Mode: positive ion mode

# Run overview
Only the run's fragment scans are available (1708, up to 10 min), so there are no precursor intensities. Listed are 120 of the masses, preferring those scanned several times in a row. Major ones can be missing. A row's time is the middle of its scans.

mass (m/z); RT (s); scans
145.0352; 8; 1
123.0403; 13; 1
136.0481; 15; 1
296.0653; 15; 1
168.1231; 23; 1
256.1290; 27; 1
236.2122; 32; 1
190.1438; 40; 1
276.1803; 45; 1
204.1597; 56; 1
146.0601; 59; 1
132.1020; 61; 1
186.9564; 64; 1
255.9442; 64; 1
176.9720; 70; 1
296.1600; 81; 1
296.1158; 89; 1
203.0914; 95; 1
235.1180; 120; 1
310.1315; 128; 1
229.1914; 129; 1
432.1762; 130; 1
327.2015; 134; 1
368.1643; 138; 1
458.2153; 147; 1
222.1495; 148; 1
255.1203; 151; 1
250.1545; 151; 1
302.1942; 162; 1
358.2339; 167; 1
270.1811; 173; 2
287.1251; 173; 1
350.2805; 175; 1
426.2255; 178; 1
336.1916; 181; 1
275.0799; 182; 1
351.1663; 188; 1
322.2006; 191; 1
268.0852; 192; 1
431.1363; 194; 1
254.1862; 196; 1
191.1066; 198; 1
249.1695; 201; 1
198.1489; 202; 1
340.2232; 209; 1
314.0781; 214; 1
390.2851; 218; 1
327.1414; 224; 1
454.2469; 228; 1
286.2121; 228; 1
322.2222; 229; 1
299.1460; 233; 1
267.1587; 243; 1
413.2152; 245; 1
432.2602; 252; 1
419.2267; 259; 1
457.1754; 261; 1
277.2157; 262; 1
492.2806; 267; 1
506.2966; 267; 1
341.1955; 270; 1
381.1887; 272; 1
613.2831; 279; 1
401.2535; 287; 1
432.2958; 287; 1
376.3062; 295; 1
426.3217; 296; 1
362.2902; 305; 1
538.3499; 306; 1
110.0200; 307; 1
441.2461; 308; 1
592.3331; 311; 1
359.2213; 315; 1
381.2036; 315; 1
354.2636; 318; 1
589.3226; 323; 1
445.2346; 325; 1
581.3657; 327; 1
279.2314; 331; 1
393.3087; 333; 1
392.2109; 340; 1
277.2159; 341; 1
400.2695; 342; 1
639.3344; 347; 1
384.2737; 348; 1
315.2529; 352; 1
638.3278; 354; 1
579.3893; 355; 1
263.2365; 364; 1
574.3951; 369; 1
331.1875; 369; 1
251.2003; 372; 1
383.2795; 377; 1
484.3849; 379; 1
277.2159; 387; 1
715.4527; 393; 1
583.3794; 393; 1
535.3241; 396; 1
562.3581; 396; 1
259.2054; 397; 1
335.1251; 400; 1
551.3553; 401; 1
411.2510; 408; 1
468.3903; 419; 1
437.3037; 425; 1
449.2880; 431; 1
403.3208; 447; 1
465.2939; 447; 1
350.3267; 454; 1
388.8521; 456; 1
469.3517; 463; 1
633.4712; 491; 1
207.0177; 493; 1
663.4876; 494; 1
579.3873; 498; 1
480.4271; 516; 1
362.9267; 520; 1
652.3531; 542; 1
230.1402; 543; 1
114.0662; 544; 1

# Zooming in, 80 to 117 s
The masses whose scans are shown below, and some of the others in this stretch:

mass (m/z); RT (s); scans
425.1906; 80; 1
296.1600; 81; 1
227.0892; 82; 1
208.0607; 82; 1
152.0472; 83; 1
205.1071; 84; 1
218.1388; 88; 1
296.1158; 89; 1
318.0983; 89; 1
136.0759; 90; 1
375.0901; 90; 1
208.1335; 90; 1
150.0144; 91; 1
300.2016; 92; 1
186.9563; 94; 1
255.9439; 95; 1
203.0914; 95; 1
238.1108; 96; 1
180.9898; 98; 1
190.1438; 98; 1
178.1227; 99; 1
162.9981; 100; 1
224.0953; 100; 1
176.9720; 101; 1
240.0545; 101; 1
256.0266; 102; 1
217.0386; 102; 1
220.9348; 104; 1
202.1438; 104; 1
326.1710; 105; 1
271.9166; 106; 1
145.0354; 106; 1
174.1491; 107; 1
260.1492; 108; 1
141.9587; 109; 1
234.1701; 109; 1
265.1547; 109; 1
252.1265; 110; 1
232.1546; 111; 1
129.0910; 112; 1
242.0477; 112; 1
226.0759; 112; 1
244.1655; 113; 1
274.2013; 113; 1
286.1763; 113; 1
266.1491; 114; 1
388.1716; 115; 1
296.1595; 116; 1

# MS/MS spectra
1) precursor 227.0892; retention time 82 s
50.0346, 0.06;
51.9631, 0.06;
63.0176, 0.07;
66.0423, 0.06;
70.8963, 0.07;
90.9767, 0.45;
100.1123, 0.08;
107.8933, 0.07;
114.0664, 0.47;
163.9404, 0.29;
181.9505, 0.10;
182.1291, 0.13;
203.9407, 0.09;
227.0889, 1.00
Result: Composition C9H16NaO5+; not identified further. This ion alone may not settle the call.

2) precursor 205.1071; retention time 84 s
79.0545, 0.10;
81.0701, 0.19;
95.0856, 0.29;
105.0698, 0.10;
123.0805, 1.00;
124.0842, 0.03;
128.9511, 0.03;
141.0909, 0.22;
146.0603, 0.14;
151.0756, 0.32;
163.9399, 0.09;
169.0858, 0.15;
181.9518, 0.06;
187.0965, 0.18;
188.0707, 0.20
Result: Ion C9H17O5+, likely [M+H]+ of C9H16O5; structure open.
Ranked candidates for C9H16O5 [M+H]+: 4-hydroxynonanedioic acid, O=C(O)CCCCC(O)CCC(=O)O: 0.15 | 3-hydroxynonanedioic acid, O=C(O)CCCCCC(O)CC(=O)O (in silico): 0.08 | 2-hydroxynonanedioic acid, O=C(O)CCCCCCC(O)C(=O)O: 0.07 | none of these: 0.70
Peak assignments: 187.0965 = C9H15O4+ (H2O lost) | 169.0858 = C9H13O3+ (2 H2O lost) | 151.0756 = C9H11O2+ (3 H2O lost) | 141.0909 = C8H13O2+ (CH2O2 + H2O lost) | 123.0805 = C8H11O+ | 105.0698 = C8H9+ | 95.0856 = C7H11+ | 81.0701 = C6H9+ | 79.0545 = C6H7+

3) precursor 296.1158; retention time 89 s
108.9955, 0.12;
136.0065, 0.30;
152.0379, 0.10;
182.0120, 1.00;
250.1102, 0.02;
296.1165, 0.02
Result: Ion C11H22NO6S+, likely [M+H]+ of C11H21NO6S; structure open. Class: Carboxylic acids and derivatives.
Ranked candidates for C11H21NO6S [M+H]+: CCCCCC(=O)CC(NCCS(=O)(=O)O)C(=O)O (in silico): 0.19 | none of these: 0.81
Peak assignments: 296.1165 = C11H22NO6S+ precursor | 182.0120 = C4H8NO5S+ | 152.0379 = C4H10NO3S+ | 136.0065 = C3H6NO3S+ | 108.9955 = C2H5O3S+

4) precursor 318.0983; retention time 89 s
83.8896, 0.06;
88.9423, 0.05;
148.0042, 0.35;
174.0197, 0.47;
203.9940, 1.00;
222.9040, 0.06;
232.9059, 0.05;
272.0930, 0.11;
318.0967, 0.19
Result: Comes out with scan 3, and the two masses fit one molecule, C11H21NO6S, as [M+H]+ there and [M+Na]+ here. That would make the ion C11H21NNaO6S+.
Peak assignments: 318.0967 = C11H21NNaO6S+ precursor | 272.0930 = C10H19NNaO4S+ (CH2O2 lost) | 203.9940 = C4H7NNaO5S+ | 148.0042 = C2H7NNaO3S+

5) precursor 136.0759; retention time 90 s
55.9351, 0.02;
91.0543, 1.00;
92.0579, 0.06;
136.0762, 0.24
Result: Composition C8H10NO+; not identified further. Class: Benzene and substituted derivatives.
Peak assignments: 136.0762 = C8H10NO+ precursor | 91.0543 = C7H7+ (CH3NO lost)

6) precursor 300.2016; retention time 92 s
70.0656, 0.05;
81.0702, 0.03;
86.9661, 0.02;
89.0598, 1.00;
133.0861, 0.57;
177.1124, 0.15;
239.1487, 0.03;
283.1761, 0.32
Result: Best structure, with high confidence: Hexaethylene glycol, OCCOCCOCCOCCOCCOCCO (C12H26O7, [M+NH4]+). Class: Organooxygen compounds.
Ranked candidates for C12H26O7 [M+NH4]+: Hexaethylene glycol, OCCOCCOCCOCCOCCOCCO: 0.94 | none of these: 0.06
Peak assignments: 283.1761 = C12H27O7+ (NH3 lost) | 133.0861 = C6H13O3+ from *CCOCCOCCO | 89.0598 = C4H9O2+ from *CCOCCO

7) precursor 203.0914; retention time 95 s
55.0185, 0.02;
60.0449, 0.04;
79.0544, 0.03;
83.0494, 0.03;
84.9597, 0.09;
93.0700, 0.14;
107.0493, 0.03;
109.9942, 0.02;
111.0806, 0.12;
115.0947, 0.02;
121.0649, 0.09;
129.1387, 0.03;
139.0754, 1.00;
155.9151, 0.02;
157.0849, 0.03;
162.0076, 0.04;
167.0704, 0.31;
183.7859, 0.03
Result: Ion formula probably C9H15O5+.
Peak assignments: 167.0704 = C9H11O3+ (2 H2O lost) | 139.0754 = C8H11O2+ (CH2O2 + H2O lost) | 121.0649 = C8H9O+ | 111.0806 = C7H11O+ (C2H4O4 lost) | 93.0700 = C7H9+

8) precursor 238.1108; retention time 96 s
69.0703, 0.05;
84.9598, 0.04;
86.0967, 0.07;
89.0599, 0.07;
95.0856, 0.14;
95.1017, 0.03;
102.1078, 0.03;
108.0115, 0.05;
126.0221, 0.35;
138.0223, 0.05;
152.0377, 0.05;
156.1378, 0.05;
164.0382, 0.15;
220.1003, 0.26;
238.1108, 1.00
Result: Composition C9H20NO4S+; not identified further.
Peak assignments: 238.1108 = C9H20NO4S+ precursor | 220.1003 = C9H18NO3S+ (H2O lost) | 164.0382 = C5H10NO3S+ (C4H10O lost) | 156.1378 = C9H18NO+ (H2O3S lost) | 152.0377 = C4H10NO3S+ (C5H10O lost) | 138.0223 = C3H8NO3S+ | 126.0221 = C2H8NO3S+ | 108.0115 = C2H6NO2S+ | 95.0856 = C7H11+ | 89.0599 = C4H9O2+ | 86.0967 = C5H12N+ | 69.0703 = C5H9+

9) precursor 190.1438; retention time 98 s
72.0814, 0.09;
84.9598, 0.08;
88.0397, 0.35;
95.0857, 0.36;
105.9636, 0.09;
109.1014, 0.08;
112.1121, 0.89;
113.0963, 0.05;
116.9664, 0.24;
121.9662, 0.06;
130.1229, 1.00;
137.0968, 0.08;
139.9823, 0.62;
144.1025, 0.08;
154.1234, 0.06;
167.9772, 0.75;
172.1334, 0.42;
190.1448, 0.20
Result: Ion C9H20NO3+, likely [M+H]+ of C9H19NO3; structure open. Class: Carboxylic acids and derivatives.
Ranked candidates for C9H19NO3 [M+H]+: CCCCCC(O)C(N)CC(=O)O (in silico): 0.13 | none of these: 0.87
Peak assignments: 190.1448 = C9H20NO3+ precursor | 172.1334 = C9H18NO2+ (H2O lost) | 154.1234 = C9H16NO+ (2 H2O lost) | 144.1025 = C7H14NO2+ (C2H6O lost) | 137.0968 = C9H13O+ (2 H2O + NH3 lost) | 130.1229 = C7H16NO+ (C2H4O2 lost) | 113.0963 = C7H13O+ (C2H7NO2 lost) | 112.1121 = C7H14N+ (C2H6O3 lost) | 109.1014 = C8H13+ | 95.0857 = C7H11+ | 88.0397 = C3H6NO2+ | 72.0814 = C4H10N+

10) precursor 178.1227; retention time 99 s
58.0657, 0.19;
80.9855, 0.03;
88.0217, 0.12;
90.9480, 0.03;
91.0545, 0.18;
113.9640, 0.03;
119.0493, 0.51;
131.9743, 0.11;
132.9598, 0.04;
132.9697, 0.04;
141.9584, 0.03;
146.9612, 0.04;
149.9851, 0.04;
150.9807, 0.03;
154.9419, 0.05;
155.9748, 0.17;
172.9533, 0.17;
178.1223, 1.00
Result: Composition C11H16NO+; not identified further.
Peak assignments: 178.1223 = C11H16NO+ precursor | 119.0493 = C8H7O+ (C3H9N lost) | 91.0545 = C7H7+ (C4H9NO lost) | 58.0657 = C3H8N+

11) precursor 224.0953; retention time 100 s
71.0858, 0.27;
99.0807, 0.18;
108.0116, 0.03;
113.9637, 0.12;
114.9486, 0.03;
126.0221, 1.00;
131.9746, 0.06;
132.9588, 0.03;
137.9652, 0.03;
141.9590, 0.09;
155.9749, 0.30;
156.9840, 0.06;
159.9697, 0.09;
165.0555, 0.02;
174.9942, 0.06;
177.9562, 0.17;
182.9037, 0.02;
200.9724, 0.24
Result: Ion formula probably C8H18NO4S+. This spectrum alone may not be enough to confirm it.
Peak assignments: 126.0221 = C2H8NO3S+ (C6H10O lost) | 99.0807 = C6H11O+ | 71.0858 = C5H11+

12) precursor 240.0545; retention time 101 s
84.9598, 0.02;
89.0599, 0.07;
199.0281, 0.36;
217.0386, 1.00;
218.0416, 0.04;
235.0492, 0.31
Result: Likely metal adduct ion.

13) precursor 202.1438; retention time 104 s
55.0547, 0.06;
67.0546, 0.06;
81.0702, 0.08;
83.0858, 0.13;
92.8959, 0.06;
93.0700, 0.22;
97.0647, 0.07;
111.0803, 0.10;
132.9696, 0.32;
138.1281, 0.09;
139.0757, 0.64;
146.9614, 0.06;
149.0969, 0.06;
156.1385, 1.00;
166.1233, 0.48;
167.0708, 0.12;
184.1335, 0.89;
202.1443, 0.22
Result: Ion formula probably C10H20NO3+. This spectrum alone may not be enough to confirm it.
Ranked candidates for C10H19NO3 [M+H]+: 8-(dimethylamino)-8-oxooctanoic acid, CN(C)C(=O)CCCCCCC(=O)O (in silico): 0.14 | none of these: 0.86
Peak assignments: 202.1443 = C10H20NO3+ precursor | 184.1335 = C10H18NO2+ (H2O lost) | 166.1233 = C10H16NO+ (2 H2O lost) | 156.1385 = C9H18NO+ (CH2O2 lost) | 149.0969 = C10H13O+ (2 H2O + NH3 lost) | 139.0757 = C8H11O2+ | 138.1281 = C9H16N+ (CH2O2 + H2O lost) | 111.0803 = C7H11O+ (C3H9NO2 lost) | 97.0647 = C6H9O+ | 93.0700 = C7H9+ | 83.0858 = C6H11+ | 81.0702 = C6H9+ | 67.0546 = C5H7+ | 55.0547 = C4H7+

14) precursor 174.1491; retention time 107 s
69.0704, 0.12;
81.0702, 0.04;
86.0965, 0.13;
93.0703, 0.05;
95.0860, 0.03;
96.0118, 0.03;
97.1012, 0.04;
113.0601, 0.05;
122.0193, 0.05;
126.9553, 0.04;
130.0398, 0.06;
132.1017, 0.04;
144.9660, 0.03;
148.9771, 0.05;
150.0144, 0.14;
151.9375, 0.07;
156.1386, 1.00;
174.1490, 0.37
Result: Ion C9H20NO2+, likely [M+H]+ of C9H19NO2; structure open.
Ranked candidates for C9H19NO2 [M+H]+: 6-(propylamino)hexanoic acid, CCCNCCCCCC(=O)O: 0.22 | 3-hydroxynonanamide, CCCCCCC(O)CC(N)=O: 0.04 | none of these: 0.74
Peak assignments: 174.1490 = C9H20NO2+ precursor | 156.1386 = C9H18NO+ (H2O lost) | 97.1012 = C7H13+ (C2H7NO2 lost) | 93.0703 = C7H9+ | 86.0965 = C5H12N+ (C4H8O2 lost) | 69.0704 = C5H9+

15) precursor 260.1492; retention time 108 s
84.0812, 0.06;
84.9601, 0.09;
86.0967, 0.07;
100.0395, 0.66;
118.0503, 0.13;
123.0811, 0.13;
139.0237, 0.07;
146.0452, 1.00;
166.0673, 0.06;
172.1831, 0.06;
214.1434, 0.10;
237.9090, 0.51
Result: Ion C12H22NO5+, likely [M+H]+ of C12H21NO5; structure open. Class: Carboxylic acids and derivatives.
Peak assignments: 214.1434 = C11H20NO3+ (CH2O2 lost) | 146.0452 = C5H8NO4+ | 123.0811 = C8H11O+ | 118.0503 = C4H8NO3+ | 100.0395 = C4H6NO2+ | 86.0967 = C5H12N+ | 84.0812 = C5H10N+

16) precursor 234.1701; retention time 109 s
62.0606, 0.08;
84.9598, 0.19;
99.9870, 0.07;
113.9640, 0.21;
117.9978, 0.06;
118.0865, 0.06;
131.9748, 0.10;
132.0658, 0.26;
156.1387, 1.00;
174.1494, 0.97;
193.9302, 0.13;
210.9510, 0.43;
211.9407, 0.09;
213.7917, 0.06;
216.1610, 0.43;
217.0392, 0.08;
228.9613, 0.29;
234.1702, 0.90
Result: Ion C11H24NO4+, likely [M+H]+ of C11H23NO4; structure open. Class: Carboxylic acids and derivatives.
Peak assignments: 234.1702 = C11H24NO4+ precursor | 174.1494 = C9H20NO2+ (C2H4O2 lost) | 156.1387 = C9H18NO+ (C2H6O3 lost) | 132.0658 = C5H10NO3+ | 118.0865 = C5H12NO2+ | 62.0606 = C2H8NO+

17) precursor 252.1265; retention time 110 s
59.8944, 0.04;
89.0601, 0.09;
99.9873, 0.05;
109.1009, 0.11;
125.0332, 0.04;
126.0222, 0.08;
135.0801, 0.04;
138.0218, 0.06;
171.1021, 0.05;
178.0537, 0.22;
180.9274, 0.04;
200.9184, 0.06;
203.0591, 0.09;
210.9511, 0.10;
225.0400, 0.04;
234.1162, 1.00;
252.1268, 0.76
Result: Mass differences fit H2O to 234.1162. Formula candidates: C10H22NO4S+ 0.78. If right, neutral C10H21NO4S, [M+H]+. Under C10H22NO4S+: assigned product ions: 234.1162 C10H20NO3S+, 178.0537 C6H12NO3S+, 171.1021 C9H15O3+, 138.0218 C3H8NO3S+, 135.0801 C9H11O+, 126.0222 C2H8NO3S+, 109.1009 C8H13+, 89.0601 C4H9O2+.

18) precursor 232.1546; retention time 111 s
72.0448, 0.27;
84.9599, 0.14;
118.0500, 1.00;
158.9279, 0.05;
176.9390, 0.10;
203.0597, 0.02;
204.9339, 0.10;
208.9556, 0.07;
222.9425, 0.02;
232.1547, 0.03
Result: Composition C11H22NO4+; not identified further. Class: Fatty Acyls. This scan alone may not settle the call.
Peak assignments: 232.1547 = C11H22NO4+ precursor | 118.0500 = C4H8NO3+ | 72.0448 = C3H6NO+

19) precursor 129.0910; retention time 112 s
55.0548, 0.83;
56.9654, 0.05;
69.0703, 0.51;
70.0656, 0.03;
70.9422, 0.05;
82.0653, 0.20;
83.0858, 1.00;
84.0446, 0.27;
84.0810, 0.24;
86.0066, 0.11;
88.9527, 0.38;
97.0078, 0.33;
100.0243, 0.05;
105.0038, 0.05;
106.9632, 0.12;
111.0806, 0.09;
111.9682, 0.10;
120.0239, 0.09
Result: Mass differences fit CH2O2 to 83.0858, C2H4O2 to 69.0703. Fragments with one fitting formula: 111.0806 C7H11O+, 84.0810 C5H10N+, 84.0446 C4H6NO+, 83.0858 C6H11+, 82.0653 C5H8N+, 69.0703 C5H9+, 55.0548 C4H7+. Commonly read as 84.0810 (lysine or pipecolate immonium), 84.0446 (glutamate or glutamine fragment), though other structures fit.

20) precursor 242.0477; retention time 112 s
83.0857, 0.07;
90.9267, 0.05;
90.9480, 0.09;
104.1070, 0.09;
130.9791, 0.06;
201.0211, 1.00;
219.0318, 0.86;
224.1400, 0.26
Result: Fragments with one fitting formula: 83.0857 C6H11+.

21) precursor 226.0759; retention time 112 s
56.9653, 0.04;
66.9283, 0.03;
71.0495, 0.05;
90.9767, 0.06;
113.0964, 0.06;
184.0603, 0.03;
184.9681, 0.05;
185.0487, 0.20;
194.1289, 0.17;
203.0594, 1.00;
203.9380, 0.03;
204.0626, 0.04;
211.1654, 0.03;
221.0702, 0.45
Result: Likely metal adduct ion.

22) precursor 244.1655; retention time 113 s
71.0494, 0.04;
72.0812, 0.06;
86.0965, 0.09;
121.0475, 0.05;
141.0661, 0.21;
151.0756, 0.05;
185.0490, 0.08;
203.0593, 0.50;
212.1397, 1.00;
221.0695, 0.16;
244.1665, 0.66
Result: Ion formula probably C11H22N3O3+. This ion alone may not settle the call.
Peak assignments: 244.1665 = C11H22N3O3+ precursor | 212.1397 = C10H18N3O2+ (CH4O lost) | 151.0756 = C9H11O2+ | 141.0661 = C6H9N2O2+ | 86.0965 = C5H12N+ | 72.0812 = C4H10N+

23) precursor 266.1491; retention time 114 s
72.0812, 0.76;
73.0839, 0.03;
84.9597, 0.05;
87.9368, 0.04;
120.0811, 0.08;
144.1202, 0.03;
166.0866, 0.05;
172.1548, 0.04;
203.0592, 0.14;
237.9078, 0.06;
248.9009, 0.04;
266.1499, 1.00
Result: Fragments with one fitting formula: 120.0811 C8H10N+, 72.0812 C4H10N+. Formula candidates: C13H20N3O3+ 0.14.

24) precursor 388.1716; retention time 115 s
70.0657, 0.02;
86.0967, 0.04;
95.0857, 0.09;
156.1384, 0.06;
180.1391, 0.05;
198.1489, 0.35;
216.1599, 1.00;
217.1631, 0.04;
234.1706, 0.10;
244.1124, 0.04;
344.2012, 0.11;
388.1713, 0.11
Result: Fragments with one fitting formula: 156.1384 C9H18NO+, 95.0857 C7H11+. Formula candidates: C17H30N3O3S2+ 0.21.

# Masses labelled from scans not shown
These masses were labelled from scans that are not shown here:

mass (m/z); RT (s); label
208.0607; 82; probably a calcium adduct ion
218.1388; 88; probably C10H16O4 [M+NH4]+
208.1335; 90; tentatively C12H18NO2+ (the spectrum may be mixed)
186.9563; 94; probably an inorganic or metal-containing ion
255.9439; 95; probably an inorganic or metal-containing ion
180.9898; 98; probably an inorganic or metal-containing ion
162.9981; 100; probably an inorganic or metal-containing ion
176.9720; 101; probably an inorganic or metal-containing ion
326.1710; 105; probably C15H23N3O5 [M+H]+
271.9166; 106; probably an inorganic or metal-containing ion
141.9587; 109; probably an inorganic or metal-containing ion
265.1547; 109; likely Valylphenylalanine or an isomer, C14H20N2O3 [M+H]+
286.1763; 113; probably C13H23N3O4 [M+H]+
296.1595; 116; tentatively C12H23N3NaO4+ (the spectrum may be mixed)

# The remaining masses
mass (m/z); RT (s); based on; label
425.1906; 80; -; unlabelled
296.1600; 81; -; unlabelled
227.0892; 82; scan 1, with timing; probably [M+Na]+ of the molecule that gives 205.1071 (C9H16O5)
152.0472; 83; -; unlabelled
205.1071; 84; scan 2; probably C9H16O5 [M+H]+
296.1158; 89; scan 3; probably C11H21NO6S [M+H]+
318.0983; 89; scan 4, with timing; probably [M+Na]+ of the molecule that gives 296.1158 (C11H21NO6S)
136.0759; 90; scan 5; C8H10NO+
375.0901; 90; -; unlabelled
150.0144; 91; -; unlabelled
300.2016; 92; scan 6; Hexaethylene glycol, C12H26O7 [M+NH4]+, usually a lab contaminant
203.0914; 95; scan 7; tentatively C9H15O5+
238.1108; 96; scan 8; C9H20NO4S+
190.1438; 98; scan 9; probably C9H19NO3 [M+H]+
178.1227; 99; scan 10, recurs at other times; C11H16NO+ (perhaps background, or a peak's tail)
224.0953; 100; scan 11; tentatively C8H18NO4S+
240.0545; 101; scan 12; probably a metal adduct ion
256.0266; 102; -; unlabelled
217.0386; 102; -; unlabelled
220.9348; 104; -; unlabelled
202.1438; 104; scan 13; tentatively C10H20NO3+
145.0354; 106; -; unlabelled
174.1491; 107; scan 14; probably C9H19NO2 [M+H]+
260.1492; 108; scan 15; probably C12H21NO5 [M+H]+
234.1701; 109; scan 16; probably C11H23NO4 [M+H]+
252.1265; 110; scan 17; unlabelled
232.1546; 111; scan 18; probably C11H22NO4+
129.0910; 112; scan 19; unlabelled
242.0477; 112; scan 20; unlabelled
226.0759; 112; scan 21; probably a metal adduct ion
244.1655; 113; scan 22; tentatively C11H22N3O3+
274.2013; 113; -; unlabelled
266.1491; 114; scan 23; unlabelled
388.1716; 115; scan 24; unlabelled

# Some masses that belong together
- At 84 s, 2 masses probably come from one molecule, C9H16O5: 205.1071 [M+H]+ and 227.0892 [M+Na]+.
- At 89 s, 2 masses probably come from one molecule, C11H21NO6S: 296.1158 [M+H]+ and 318.0983 [M+Na]+.